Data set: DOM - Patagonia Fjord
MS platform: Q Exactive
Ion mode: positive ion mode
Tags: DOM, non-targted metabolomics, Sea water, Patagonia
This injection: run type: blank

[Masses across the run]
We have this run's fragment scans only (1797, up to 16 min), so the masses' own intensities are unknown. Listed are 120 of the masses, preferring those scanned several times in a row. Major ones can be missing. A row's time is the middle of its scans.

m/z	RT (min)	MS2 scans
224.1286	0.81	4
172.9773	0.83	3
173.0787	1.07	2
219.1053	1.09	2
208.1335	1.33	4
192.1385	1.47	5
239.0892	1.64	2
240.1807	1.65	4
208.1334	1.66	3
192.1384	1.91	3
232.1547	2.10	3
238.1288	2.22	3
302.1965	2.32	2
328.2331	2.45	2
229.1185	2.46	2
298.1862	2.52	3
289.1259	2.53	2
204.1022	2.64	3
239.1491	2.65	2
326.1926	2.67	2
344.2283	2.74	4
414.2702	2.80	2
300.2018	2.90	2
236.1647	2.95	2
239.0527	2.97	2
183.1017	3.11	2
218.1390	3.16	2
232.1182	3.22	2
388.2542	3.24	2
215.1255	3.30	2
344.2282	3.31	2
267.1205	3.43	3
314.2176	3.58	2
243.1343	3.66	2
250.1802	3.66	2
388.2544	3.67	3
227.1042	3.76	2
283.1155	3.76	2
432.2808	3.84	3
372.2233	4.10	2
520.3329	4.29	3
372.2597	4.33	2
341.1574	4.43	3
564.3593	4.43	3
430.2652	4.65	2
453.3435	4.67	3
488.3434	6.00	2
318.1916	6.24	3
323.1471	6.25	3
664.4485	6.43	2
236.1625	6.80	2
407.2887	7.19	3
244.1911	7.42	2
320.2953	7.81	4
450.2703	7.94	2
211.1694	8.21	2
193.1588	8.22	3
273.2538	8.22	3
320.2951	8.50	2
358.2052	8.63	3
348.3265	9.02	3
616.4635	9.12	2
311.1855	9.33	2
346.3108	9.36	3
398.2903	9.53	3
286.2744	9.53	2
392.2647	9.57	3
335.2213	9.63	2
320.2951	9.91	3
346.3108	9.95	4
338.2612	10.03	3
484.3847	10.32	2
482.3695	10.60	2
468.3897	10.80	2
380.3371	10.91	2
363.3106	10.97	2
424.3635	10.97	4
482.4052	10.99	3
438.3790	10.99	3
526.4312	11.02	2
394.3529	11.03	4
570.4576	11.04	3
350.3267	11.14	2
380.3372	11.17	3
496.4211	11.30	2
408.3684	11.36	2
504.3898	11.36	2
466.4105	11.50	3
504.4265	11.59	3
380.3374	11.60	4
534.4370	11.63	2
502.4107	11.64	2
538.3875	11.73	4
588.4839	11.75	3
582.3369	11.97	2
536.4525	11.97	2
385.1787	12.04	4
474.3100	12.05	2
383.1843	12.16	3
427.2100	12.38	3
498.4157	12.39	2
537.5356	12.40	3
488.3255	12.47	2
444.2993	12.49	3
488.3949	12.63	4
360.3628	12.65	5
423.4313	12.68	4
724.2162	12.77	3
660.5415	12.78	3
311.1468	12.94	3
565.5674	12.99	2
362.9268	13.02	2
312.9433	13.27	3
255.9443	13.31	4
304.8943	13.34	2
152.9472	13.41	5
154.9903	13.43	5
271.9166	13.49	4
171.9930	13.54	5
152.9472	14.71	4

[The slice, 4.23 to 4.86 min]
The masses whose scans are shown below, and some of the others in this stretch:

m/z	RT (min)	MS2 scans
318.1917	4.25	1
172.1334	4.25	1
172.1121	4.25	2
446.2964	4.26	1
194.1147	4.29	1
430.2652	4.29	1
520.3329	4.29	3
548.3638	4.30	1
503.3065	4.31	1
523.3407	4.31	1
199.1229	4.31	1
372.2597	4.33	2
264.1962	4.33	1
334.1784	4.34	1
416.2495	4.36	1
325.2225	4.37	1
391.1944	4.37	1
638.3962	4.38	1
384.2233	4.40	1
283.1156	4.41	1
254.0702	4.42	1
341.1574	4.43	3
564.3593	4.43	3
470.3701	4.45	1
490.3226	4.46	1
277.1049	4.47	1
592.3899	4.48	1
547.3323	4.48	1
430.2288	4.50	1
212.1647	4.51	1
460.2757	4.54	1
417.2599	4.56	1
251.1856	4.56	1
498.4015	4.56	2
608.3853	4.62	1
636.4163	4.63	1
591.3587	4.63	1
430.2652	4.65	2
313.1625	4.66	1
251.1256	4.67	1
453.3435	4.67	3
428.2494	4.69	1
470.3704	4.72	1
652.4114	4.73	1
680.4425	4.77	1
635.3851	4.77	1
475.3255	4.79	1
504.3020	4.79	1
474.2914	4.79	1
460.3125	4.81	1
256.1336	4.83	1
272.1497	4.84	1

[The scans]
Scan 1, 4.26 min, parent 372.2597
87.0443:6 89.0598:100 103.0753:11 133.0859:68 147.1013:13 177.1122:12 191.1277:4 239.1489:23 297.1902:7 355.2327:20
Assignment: C16H38NO8+; most likely C16H34O8 as [M+NH4]+. No structure assigned. Likely class: Organooxygen compounds.
Candidates for C16H34O8 [M+NH4]+, with the chance of each: 10% CC(CO)OCC(C)OCCOCCOCCOCCOCCO (in silico) | 6% CC(O)COC(C)COCCOCCOCCOCCOCCO (in silico) | 84% other
Peak assignments: 355.2327 C16H35O8+ | 297.1902 C13H29O7+ | 239.1489 C10H23O6+ | 191.1277 C9H19O4+ | 177.1122 C8H17O4+ | 147.1013 C7H15O3+ | 133.0859 C6H13O3+ | 103.0753 C5H11O2+ | 89.0598 C4H9O2+ | 87.0443 C4H7O2+

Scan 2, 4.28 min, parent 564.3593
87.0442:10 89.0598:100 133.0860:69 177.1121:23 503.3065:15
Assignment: Level 3: C24H50O13 | [M+NH4]+ | dodecaethylene glycol or isomer | OCCOCCOCCOCCOCCOCCOCCOCCOCCOCCOCCOCCO. Compound class: Organic oxygen compounds / Organooxygen compounds.
Peak assignments: 503.3065 C22H47O12+ | 177.1121 C8H17O4+ | 133.0860 C6H13O3+ | 89.0598 C4H9O2+ | 87.0442 C4H7O2+

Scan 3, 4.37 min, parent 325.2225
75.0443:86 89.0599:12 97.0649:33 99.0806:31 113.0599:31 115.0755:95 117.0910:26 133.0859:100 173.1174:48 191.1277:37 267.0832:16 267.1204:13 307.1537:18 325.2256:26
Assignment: C15H33O7+; most likely C15H32O7 as [M+H]+. No structure assigned.
Candidates for C15H32O7 [M+H]+, with the chance of each: 12% CC(O)COCC(COCC(C)OCC(C)O)OCC(C)O | 5% CC(O)COC(C)COCC(O)COC(C)COC(C)CO | 83% other
Peak assignments: 325.2256 C15H33O7+ (precursor) | 191.1277 C9H19O4+ | 173.1174 C9H17O3+ | 133.0859 C6H13O3+ | 117.0910 C6H13O2+ | 115.0755 C6H11O2+ | 113.0599 C6H9O2+ | 99.0806 C6H11O+ | 97.0649 C6H9O+ | 89.0599 C4H9O2+ | 75.0443 C3H7O2+

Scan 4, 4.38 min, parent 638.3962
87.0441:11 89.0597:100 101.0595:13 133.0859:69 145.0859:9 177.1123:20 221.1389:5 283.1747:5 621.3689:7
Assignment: C27H60NO15+; most likely C27H56O15 as [M+NH4]+. No structure assigned. Likely class: Glycerolipids.
Candidates for C27H56O15 [M+NH4]+, with the chance of each: 11% OCCOCCOCCOCCOCCOCCOCCOCCOCCOCCOCCOCOCCOCCO | 10% OCCOCCOCCOCCOCCOCCOCC(O)COCCOCCOCCOCCOCCOCCO (in silico) | 79% other
Peak assignments: 621.3689 C27H57O15+ | 283.1747 C12H27O7+ | 221.1389 C10H21O5+ | 177.1123 C8H17O4+ | 145.0859 C7H13O3+ | 133.0859 C6H13O3+ | 101.0595 C5H9O2+ | 89.0597 C4H9O2+ | 87.0441 C4H7O2+

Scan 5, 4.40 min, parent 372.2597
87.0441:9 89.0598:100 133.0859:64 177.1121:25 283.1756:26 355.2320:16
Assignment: C16H38NO8+; most likely C16H34O8 as [M+NH4]+. No structure assigned. Likely class: Organooxygen compounds.
Peak assignments: 355.2320 C16H35O8+ | 283.1756 C12H27O7+ | 177.1121 C8H17O4+ | 133.0859 C6H13O3+ | 89.0598 C4H9O2+ | 87.0441 C4H7O2+

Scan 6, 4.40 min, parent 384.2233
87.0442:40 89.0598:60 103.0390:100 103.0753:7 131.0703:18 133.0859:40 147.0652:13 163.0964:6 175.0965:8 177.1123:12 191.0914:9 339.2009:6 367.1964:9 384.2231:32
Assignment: C16H34NO9+; most likely C16H30O9 as [M+NH4]+. No structure assigned.
Candidates for C16H30O9 [M+NH4]+, with the chance of each: 19% O=C1COCCOCCOCCOCCOCCOCCOCCO1 (in silico) | 81% other
Peak assignments: 384.2231 C16H34NO9+ (precursor) | 367.1964 C16H31O9+ | 339.2009 C15H31O8+ | 191.0914 C8H15O5+ | 177.1123 C8H17O4+ | 175.0965 C8H15O4+ | 163.0964 C7H15O4+ | 147.0652 C6H11O4+ | 133.0859 C6H13O3+ | 131.0703 C6H11O3+ | 103.0753 C5H11O2+ | 103.0390 C4H7O3+ | 89.0598 C4H9O2+ | 87.0442 C4H7O2+

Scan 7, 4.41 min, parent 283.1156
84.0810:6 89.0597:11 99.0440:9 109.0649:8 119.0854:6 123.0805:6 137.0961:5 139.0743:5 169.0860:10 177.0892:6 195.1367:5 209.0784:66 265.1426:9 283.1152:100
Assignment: C12H20NaO6+; most likely C12H20O6 as [M+Na]+. No structure assigned.
Peak assignments: 283.1152 C12H20NaO6+ (precursor) | 209.0784 C9H14NaO4+ | 177.0892 C9H14NaO2+ | 169.0860 C9H13O3+ | 137.0961 C9H13O+ | 123.0805 C8H11O+ | 119.0854 C9H11+ | 109.0649 C7H9O+ | 99.0440 C5H7O2+ | 89.0597 C4H9O2+

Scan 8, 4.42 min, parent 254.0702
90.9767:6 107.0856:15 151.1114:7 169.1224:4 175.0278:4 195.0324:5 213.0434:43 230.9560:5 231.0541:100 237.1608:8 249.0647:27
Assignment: Likely metal adduct ion.

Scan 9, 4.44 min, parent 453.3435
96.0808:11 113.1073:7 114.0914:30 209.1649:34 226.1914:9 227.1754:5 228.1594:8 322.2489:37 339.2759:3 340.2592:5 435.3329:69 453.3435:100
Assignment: The ion is C24H45N4O4+. Likely class: Lactams.
Peak assignments: 453.3435 C24H45N4O4+ (precursor) | 435.3329 C24H43N4O3+ | 340.2592 C18H34N3O3+ | 339.2759 C18H35N4O2+ | 322.2489 C18H32N3O2+ | 228.1594 C12H22NO3+ | 227.1754 C12H23N2O2+ | 226.1914 C12H24N3O+ | 209.1649 C12H21N2O+ | 114.0914 C6H12NO+ | 113.1073 C6H13N2+ | 96.0808 C6H10N+

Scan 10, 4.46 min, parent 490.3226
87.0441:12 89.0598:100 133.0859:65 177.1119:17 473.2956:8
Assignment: [M+NH4]+ of C21H44O11, probably COCCOCCOCCOCCOCCOCCOCCOCCOCCOCCO. Likely class: Organooxygen compounds.
Candidates for C21H44O11 [M+NH4]+, with the chance of each: 73% COCCOCCOCCOCCOCCOCCOCCOCCOCCOCCO | 27% other
Peak assignments: 473.2956 C21H45O11+ | 177.1119 C8H17O4+ | 133.0859 C6H13O3+ | 89.0598 C4H9O2+ | 87.0441 C4H7O2+

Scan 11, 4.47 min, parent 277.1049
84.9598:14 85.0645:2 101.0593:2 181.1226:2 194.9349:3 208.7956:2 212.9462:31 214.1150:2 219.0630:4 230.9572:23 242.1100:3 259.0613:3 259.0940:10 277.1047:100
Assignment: Likely inorganic or metal-containing ion.

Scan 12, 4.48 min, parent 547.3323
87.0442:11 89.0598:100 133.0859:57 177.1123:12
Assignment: This mass peaks at the same time as that of scan 2, and the two masses fit one molecule, C24H50O13, as [M+NH4]+ there and [M+H]+ here. [M+H]+ of C24H50O13, probably dodecaethylene glycol, OCCOCCOCCOCCOCCOCCOCCOCCOCCOCCOCCOCCO. Likely class: Organooxygen compounds.
Candidates for C24H50O13 [M+H]+, with the chance of each: 84% dodecaethylene glycol, OCCOCCOCCOCCOCCOCCOCCOCCOCCOCCOCCOCCO | 16% other
Peak assignments: 177.1123 C8H17O4+ | 133.0859 C6H13O3+ | 89.0598 C4H9O2+ | 87.0442 C4H7O2+

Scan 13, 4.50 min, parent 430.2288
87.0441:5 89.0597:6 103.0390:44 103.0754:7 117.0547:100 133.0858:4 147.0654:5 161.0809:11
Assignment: [M+NH4]+ of C17H32O11, probably COC(=O)COCCOCCOCCOCCOCCOCCOCC(=O)O. Likely class: Carboxylic acids and derivatives.
Candidates for C17H32O11 [M+NH4]+, with the chance of each: 74% COC(=O)COCCOCCOCCOCCOCCOCCOCC(=O)O | 26% other
Peak assignments: 161.0809 C7H13O4+ | 147.0654 C6H11O4+ | 133.0858 C6H13O3+ | 117.0547 C5H9O3+ | 103.0754 C5H11O2+ | 103.0390 C4H7O3+ | 89.0597 C4H9O2+ | 87.0441 C4H7O2+

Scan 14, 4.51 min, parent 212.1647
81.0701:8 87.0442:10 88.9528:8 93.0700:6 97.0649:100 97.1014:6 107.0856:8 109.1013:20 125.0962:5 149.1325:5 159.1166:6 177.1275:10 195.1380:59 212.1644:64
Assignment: The ion is C12H22NO2+.
Peak assignments: 212.1644 C12H22NO2+ (precursor) | 195.1380 C12H19O2+ | 177.1275 C12H17O+ | 159.1166 C12H15+ | 149.1325 C11H17+ | 125.0962 C8H13O+ | 109.1013 C8H13+ | 107.0856 C8H11+ | 97.1014 C7H13+ | 97.0649 C6H9O+ | 93.0700 C7H9+ | 87.0442 C4H7O2+ | 81.0701 C6H9+

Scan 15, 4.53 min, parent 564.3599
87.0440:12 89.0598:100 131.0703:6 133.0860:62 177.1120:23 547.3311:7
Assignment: Appears at about the same time as scan 12, and together they fit one molecule, C24H50O13, as [M+H]+ there and [M+NH4]+ here. [M+NH4]+ of dodecaethylene glycol (C24H50O13); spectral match. OCCOCCOCCOCCOCCOCCOCCOCCOCCOCCOCCOCCO No standard was run, so an isomer is possible. (Organooxygen compounds).
Peak assignments: 547.3311 C24H51O13+ | 177.1120 C8H17O4+ | 133.0860 C6H13O3+ | 131.0703 C6H11O3+ | 89.0598 C4H9O2+ | 87.0440 C4H7O2+

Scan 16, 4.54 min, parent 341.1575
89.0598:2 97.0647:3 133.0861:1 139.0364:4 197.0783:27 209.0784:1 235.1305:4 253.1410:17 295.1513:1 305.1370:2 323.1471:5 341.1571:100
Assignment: Best ion formula, uncertain: C15H26NaO7+.
Peak assignments: 341.1571 C15H26NaO7+ (precursor) | 323.1471 C15H24NaO6+ | 295.1513 C14H24NaO5+ | 253.1410 C12H22NaO4+ | 235.1305 C12H20NaO3+ | 209.0784 C9H14NaO4+ | 197.0783 C8H14NaO4+ | 139.0364 C5H8NaO3+ | 133.0861 C6H13O3+ | 97.0647 C6H9O+ | 89.0598 C4H9O2+

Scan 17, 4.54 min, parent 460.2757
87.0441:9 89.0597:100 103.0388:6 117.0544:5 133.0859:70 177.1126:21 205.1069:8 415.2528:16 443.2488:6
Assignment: C19H42NO11+; most likely C19H38O11 as [M+NH4]+. No structure assigned. Likely class: Carboxylic acids and derivatives.
Candidates for C19H38O11 [M+NH4]+, with the chance of each: 18% O=COCCOCCOCCOCCOCCOCCOCCOCCOCCO (in silico) | 12% O=C(O)CCOCCOCCOCCOCCOCCOCCOCCOCCO | 70% other
Peak assignments: 443.2488 C19H39O11+ | 415.2528 C18H39O10+ | 205.1069 C9H17O5+ | 177.1126 C8H17O4+ | 133.0859 C6H13O3+ | 117.0544 C5H9O3+ | 103.0388 C4H7O3+ | 89.0597 C4H9O2+ | 87.0441 C4H7O2+

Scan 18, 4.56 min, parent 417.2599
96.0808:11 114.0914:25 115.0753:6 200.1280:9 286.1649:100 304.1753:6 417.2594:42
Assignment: Candidate ion formulas, none certain: C20H37N2O7+ 0.85. Under C20H37N2O7+: assigned product ions: 304.1753 C14H26NO6+, 286.1649 C14H24NO5+, 200.1280 C10H18NO3+, 115.0753 C6H11O2+, 114.0914 C6H12NO+, 96.0808 C6H10N+. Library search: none.

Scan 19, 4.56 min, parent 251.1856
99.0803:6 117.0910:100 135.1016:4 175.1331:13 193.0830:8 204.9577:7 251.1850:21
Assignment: C12H27O5+; most likely C12H26O5 as [M+H]+. No structure assigned. Likely class: Organooxygen compounds.
Candidates for C12H26O5 [M+H]+, with the chance of each: 29% CC(O)COCC(C)OC(C)COCC(C)O | 18% Tetrapropylene glycol, CC(O)COC(C)COC(C)COC(C)CO | 17% CC(O)COC(C)COCC(C)OCC(C)O | 9% 1-[2-[2-(2-hydroxypropoxy)propoxy]propoxy]propan-2-ol, CC(O)COCC(C)OCC(C)OCC(C)O | 9% 3-[3-[3-(3-hydroxypropoxy)propoxy]propoxy]propan-1-ol, OCCCOCCCOCCCOCCCO | 18% other
Peak assignments: 251.1850 C12H27O5+ (precursor) | 175.1331 C9H19O3+ | 135.1016 C6H15O3+ | 117.0910 C6H13O2+ | 99.0803 C6H11O+

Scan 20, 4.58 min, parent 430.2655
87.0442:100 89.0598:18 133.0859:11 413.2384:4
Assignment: C18H40NO10+; most likely C18H36O10 as [M+NH4]+. No structure assigned.
Candidates for C18H36O10 [M+NH4]+, with the chance of each: 19% CC(=O)OCCOCCOCCOCCOCCOCCOCCOCCO (in silico) | 4% OCCOCCOCCOC=COCCOCCOCCOCCOCCO | 77% other
Peak assignments: 413.2384 C18H37O10+ | 133.0859 C6H13O3+ | 89.0598 C4H9O2+ | 87.0442 C4H7O2+

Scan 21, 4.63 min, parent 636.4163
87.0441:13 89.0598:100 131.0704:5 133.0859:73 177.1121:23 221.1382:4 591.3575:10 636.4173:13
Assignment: C28H62NO14+; most likely C28H58O14 as [M+NH4]+. No structure assigned. Likely class: Organooxygen compounds.
Candidates for C28H58O14 [M+NH4]+, with the chance of each: 19% CCOCCOCCOCCOCCOCCOCCOCCOCCOCCOCCOCCOCCOCCO | 13% OCCOCCOCCOCCOCCOCCOCCCCOCCOCCOCCOCCOCCOCCO (in silico) | 68% other
Peak assignments: 636.4173 C28H62NO14+ (precursor) | 591.3575 C26H55O14+ | 221.1382 C10H21O5+ | 177.1121 C8H17O4+ | 133.0859 C6H13O3+ | 131.0704 C6H11O3+ | 89.0598 C4H9O2+ | 87.0441 C4H7O2+

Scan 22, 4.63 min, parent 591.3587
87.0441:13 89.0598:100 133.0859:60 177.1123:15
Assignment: Putatively HO-PEG13-OH (C26H54O14, [M+H]+): O(CCOCCOCCOCCOCCOCCO)CCOCCOCCOCCOCCOCCOCCO Stereochemistry is not determined.
Peak assignments: 177.1123 C8H17O4+ | 133.0859 C6H13O3+ | 89.0598 C4H9O2+ | 87.0441 C4H7O2+

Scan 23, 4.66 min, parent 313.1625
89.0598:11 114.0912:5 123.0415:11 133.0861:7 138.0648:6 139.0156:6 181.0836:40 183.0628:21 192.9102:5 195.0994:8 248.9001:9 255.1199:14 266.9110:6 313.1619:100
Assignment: C14H26NaO6+; most likely C14H26O6 as [M+Na]+. No structure assigned.
Peak assignments: 313.1619 C14H26NaO6+ (precursor) | 255.1199 C11H20NaO5+ | 195.0994 C9H16NaO3+ | 183.0628 C7H12NaO4+ | 181.0836 C8H14NaO3+ | 133.0861 C6H13O3+ | 123.0415 C5H8NaO2+ | 89.0598 C4H9O2+

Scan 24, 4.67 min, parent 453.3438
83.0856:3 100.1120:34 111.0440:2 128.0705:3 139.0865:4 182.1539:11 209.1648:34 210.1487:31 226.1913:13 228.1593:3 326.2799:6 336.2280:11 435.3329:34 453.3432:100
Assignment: The ion is C24H45N4O4+. Likely class: Lactams.
Peak assignments: 453.3432 C24H45N4O4+ (precursor) | 435.3329 C24H43N4O3+ | 336.2280 C18H30N3O3+ | 326.2799 C18H36N3O2+ | 228.1593 C12H22NO3+ | 226.1913 C12H24N3O+ | 210.1487 C12H20NO2+ | 209.1648 C12H21N2O+ | 182.1539 C11H20NO+ | 139.0865 C7H11N2O+ | 128.0705 C6H10NO2+ | 111.0440 C6H7O2+ | 100.1120 C6H14N+ | 83.0856 C6H11+

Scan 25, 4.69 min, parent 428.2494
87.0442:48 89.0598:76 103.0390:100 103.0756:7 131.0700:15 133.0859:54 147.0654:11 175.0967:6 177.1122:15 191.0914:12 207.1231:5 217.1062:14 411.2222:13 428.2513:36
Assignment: C18H38NO10+; most likely C18H34O10 as [M+NH4]+. No structure assigned.
Candidates for C18H34O10 [M+NH4]+, with the chance of each: 19% O=C1COCCOCCOCCOCCOCCOCCOCCOCCO1 (in silico) | 81% other
Peak assignments: 428.2513 C18H38NO10+ (precursor) | 411.2222 C18H35O10+ | 217.1062 C10H17O5+ | 207.1231 C9H19O5+ | 191.0914 C8H15O5+ | 177.1122 C8H17O4+ | 175.0967 C8H15O4+ | 147.0654 C6H11O4+ | 133.0859 C6H13O3+ | 131.0700 C6H11O3+ | 103.0756 C5H11O2+ | 103.0390 C4H7O3+ | 89.0598 C4H9O2+ | 87.0442 C4H7O2+

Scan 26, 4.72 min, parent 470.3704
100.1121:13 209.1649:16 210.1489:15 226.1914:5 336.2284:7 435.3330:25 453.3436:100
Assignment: [M+NH4]+ of C24H44N4O4; best candidate, uncertain: O=C1CCCCC(=O)NCCCCCCNC(=O)CCCCC(=O)NCCCCCCN1. Likely class: Lactams.
Candidates for C24H44N4O4 [M+NH4]+, with the chance of each: 68% O=C1CCCCC(=O)NCCCCCCNC(=O)CCCCC(=O)NCCCCCCN1 | 32% other
Peak assignments: 453.3436 C24H45N4O4+ | 435.3330 C24H43N4O3+ | 226.1914 C12H24N3O+ | 210.1489 C12H20NO2+ | 209.1649 C12H21N2O+ | 100.1121 C6H14N+

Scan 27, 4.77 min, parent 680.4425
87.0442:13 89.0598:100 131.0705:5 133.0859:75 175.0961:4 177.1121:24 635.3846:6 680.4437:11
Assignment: C30H66NO15+; most likely C30H62O15 as [M+NH4]+. No structure assigned. Likely class: Organooxygen compounds.
Candidates for C30H62O15 [M+NH4]+, with the chance of each: 43% CCOCCOCCOCCOCCOCCOCCOCCOCCOCCOCCOCCOCCOCCOCCO | 17% OCCOCCOCCOCCOCCOCCOCCCCOCCOCCOCCOCCOCCOCCOCCO | 40% other
Peak assignments: 680.4437 C30H66NO15+ (precursor) | 635.3846 C28H59O15+ | 177.1121 C8H17O4+ | 175.0961 C8H15O4+ | 133.0859 C6H13O3+ | 131.0705 C6H11O3+ | 89.0598 C4H9O2+ | 87.0442 C4H7O2+

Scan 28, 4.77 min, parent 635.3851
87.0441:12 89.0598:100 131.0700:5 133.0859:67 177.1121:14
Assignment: [M+H]+ of C28H58O15, probably HO-PEG14-OH, OCCOCCOCCOCCOCCOCCOCCOCCOCCOCCOCCOCCOCCOCCO. Likely class: Organooxygen compounds.
Candidates for C28H58O15 [M+H]+, with the chance of each: 83% HO-PEG14-OH, OCCOCCOCCOCCOCCOCCOCCOCCOCCOCCOCCOCCOCCOCCO | 17% other
Peak assignments: 177.1121 C8H17O4+ | 133.0859 C6H13O3+ | 131.0700 C6H11O3+ | 89.0598 C4H9O2+ | 87.0441 C4H7O2+

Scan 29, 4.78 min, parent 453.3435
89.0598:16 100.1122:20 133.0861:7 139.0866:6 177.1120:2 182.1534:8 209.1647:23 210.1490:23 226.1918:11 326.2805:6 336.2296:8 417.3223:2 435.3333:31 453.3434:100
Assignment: Elutes with scan 26, and together they fit one molecule, C24H44N4O4, as [M+NH4]+ there and [M+H]+ here. The ion is then C24H45N4O4+.
Peak assignments: 453.3434 C24H45N4O4+ (precursor) | 435.3333 C24H43N4O3+ | 417.3223 C24H41N4O2+ | 326.2805 C18H36N3O2+ | 226.1918 C12H24N3O+ | 210.1490 C12H20NO2+ | 209.1647 C12H21N2O+ | 182.1534 C11H20NO+ | 139.0866 C7H11N2O+ | 100.1122 C6H14N+

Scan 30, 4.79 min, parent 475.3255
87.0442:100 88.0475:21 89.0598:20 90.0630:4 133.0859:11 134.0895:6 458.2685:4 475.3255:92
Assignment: Comes out with scan 26, and together they fit one molecule, C24H44N4O4, as [M+NH4]+ there and [M+Na]+ here. [M+Na]+ of C24H44N4O4; best candidate, uncertain: O=C1CCCCC(=O)NCCCCCCNC(=O)CCCCC(=O)NCCCCCCN1. Likely class: Lactams. This ion alone may not settle the call.
Peak assignments: 475.3255 C24H44N4NaO4+ (precursor) | 87.0442 C4H7O2+

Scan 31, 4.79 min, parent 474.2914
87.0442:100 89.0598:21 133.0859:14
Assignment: C20H44NO11+; most likely C20H40O11 as [M+NH4]+. No structure assigned. Likely class: Organooxygen compounds.
Candidates for C20H40O11 [M+NH4]+, with the chance of each: 23% CC(=O)OCCOCCOCCOCCOCCOCCOCCOCCOCCO (in silico) | 77% other
Peak assignments: 133.0859 C6H13O3+ | 89.0598 C4H9O2+ | 87.0442 C4H7O2+

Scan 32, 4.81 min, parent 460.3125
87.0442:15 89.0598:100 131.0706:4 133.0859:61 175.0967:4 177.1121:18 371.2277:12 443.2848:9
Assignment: C20H46NO10+; most likely C20H42O10 as [M+NH4]+. No structure assigned. Likely class: Organooxygen compounds.
Candidates for C20H42O10 [M+NH4]+, with the chance of each: 32% PEG-10EO, CCOCCOCCOCCOCCOCCOCCOCCOCCOCCO | 68% other
Peak assignments: 443.2848 C20H43O10+ | 371.2277 C16H35O9+ | 177.1121 C8H17O4+ | 175.0967 C8H15O4+ | 133.0859 C6H13O3+ | 131.0706 C6H11O3+ | 89.0598 C4H9O2+ | 87.0442 C4H7O2+

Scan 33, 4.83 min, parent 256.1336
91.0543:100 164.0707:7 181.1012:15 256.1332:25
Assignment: The ion is C16H18NO2+. Likely class: Carboxylic acids and derivatives.
Peak assignments: 256.1332 C16H18NO2+ (precursor) | 181.1012 C14H13+ | 164.0707 C9H10NO2+ | 91.0543 C7H7+

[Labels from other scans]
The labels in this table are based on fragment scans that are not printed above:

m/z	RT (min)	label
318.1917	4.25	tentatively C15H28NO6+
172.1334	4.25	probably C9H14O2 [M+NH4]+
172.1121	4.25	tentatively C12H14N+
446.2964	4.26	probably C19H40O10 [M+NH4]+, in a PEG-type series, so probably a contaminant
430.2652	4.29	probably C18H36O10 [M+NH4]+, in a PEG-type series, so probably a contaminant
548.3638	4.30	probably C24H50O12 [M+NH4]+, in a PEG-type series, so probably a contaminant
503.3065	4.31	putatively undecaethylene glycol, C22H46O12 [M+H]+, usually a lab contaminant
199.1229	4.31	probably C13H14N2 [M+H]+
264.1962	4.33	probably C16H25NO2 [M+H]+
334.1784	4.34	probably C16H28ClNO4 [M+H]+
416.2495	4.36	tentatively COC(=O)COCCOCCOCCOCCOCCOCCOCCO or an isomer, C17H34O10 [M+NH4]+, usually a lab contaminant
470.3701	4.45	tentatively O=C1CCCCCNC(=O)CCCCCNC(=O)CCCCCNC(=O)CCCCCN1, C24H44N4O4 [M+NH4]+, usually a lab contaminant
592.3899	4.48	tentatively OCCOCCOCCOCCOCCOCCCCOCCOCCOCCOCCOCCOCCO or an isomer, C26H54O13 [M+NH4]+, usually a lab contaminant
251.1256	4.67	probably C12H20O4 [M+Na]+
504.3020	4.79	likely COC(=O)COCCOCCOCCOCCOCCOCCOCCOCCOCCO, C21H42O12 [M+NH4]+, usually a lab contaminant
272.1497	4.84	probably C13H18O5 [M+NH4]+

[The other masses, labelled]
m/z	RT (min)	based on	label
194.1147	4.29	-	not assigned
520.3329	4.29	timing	probably [M+NH4]+ of the molecule that gives 503.3065 (putatively undecaethylene glycol), usually a lab contaminant
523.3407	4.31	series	likely a PEG-type polymer or detergent, in a series 44.026 Da apart in neutral mass
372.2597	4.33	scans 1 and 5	probably C16H34O8 [M+NH4]+
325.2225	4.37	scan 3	probably C15H32O7 [M+H]+
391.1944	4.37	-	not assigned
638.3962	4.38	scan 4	probably C27H56O15 [M+NH4]+, in a PEG-type series, so probably a contaminant
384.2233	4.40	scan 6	probably C16H30O9 [M+NH4]+, in a PEG-type series, so probably a contaminant
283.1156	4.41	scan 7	probably C12H20O6 [M+Na]+
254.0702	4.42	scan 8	probably a metal adduct ion
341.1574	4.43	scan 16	tentatively C15H26NaO7+
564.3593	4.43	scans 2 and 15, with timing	probably [M+NH4]+ of the molecule that gives 547.3323 (likely dodecaethylene glycol), usually a lab contaminant
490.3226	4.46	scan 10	likely COCCOCCOCCOCCOCCOCCOCCOCCOCCOCCO, C21H44O11 [M+NH4]+, usually a lab contaminant
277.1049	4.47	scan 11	probably an inorganic or metal-containing ion
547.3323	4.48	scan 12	likely dodecaethylene glycol, C24H50O13 [M+H]+, usually a lab contaminant
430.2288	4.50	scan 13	likely COC(=O)COCCOCCOCCOCCOCCOCCOCC(=O)O, C17H32O11 [M+NH4]+, usually a lab contaminant
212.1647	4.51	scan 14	C12H22NO2+
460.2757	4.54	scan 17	probably C19H38O11 [M+NH4]+, in a PEG-type series, so probably a contaminant
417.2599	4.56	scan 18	not assigned
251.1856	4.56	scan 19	probably C12H26O5 [M+H]+
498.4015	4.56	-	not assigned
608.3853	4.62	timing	probably [M+NH4]+ of the molecule that gives 591.3587 (putatively HO-PEG13-OH), usually a lab contaminant
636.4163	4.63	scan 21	probably C28H58O14 [M+NH4]+, in a PEG-type series, so probably a contaminant
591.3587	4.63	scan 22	putatively HO-PEG13-OH, C26H54O14 [M+H]+, usually a lab contaminant
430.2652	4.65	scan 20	probably C18H36O10 [M+NH4]+, in a PEG-type series, so probably a contaminant
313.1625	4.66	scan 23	probably C14H26O6 [M+Na]+
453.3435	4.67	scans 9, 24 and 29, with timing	probably [M+H]+ of the molecule that gives 470.3704 (tentatively O=C1CCCCC(=O)NCCCCCCNC(=O)CCCCC(=O)NCCCCCCN1), usually a lab contaminant
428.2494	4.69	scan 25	probably C18H34O10 [M+NH4]+, in a PEG-type series, so probably a contaminant
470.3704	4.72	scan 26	tentatively O=C1CCCCC(=O)NCCCCCCNC(=O)CCCCC(=O)NCCCCCCN1, C24H44N4O4 [M+NH4]+, usually a lab contaminant
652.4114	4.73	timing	probably [M+NH4]+ of the molecule that gives 635.3851 (likely HO-PEG14-OH), usually a lab contaminant
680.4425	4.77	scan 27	probably C30H62O15 [M+NH4]+, in a PEG-type series, so probably a contaminant
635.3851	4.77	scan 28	likely HO-PEG14-OH, C28H58O15 [M+H]+, usually a lab contaminant
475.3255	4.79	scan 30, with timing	probably [M+Na]+ of the molecule that gives 470.3704 (tentatively O=C1CCCCC(=O)NCCCCCCNC(=O)CCCCC(=O)NCCCCCCN1), usually a lab contaminant
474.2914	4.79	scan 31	probably C20H40O11 [M+NH4]+, in a PEG-type series, so probably a contaminant
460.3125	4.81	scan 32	probably C20H42O10 [M+NH4]+
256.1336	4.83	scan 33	C16H18NO2+

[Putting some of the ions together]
- At 4.31 min, 2 masses probably come from one molecule, putatively undecaethylene glycol (C22H46O12), usually a lab contaminant: 503.3065 [M+H]+ and 520.3329 [M+NH4]+.
- At 4.48 min, 2 masses probably come from one molecule, likely dodecaethylene glycol (C24H50O13), usually a lab contaminant: 547.3323 [M+H]+ and 564.3593 [M+NH4]+.
- At 4.63 min, 2 masses probably come from one molecule, putatively HO-PEG13-OH (C26H54O14), usually a lab contaminant: 591.3587 [M+H]+ and 608.3853 [M+NH4]+.
- At 4.72 min, 3 masses probably come from one molecule, tentatively O=C1CCCCC(=O)NCCCCCCNC(=O)CCCCC(=O)NCCCCCCN1 (C24H44N4O4), usually a lab contaminant: 470.3704 [M+NH4]+, 453.3435 [M+H]+ and 475.3255 [M+Na]+.
- At 4.77 min, 2 masses probably come from one molecule, likely HO-PEG14-OH (C28H58O15), usually a lab contaminant: 635.3851 [M+H]+ and 652.4114 [M+NH4]+.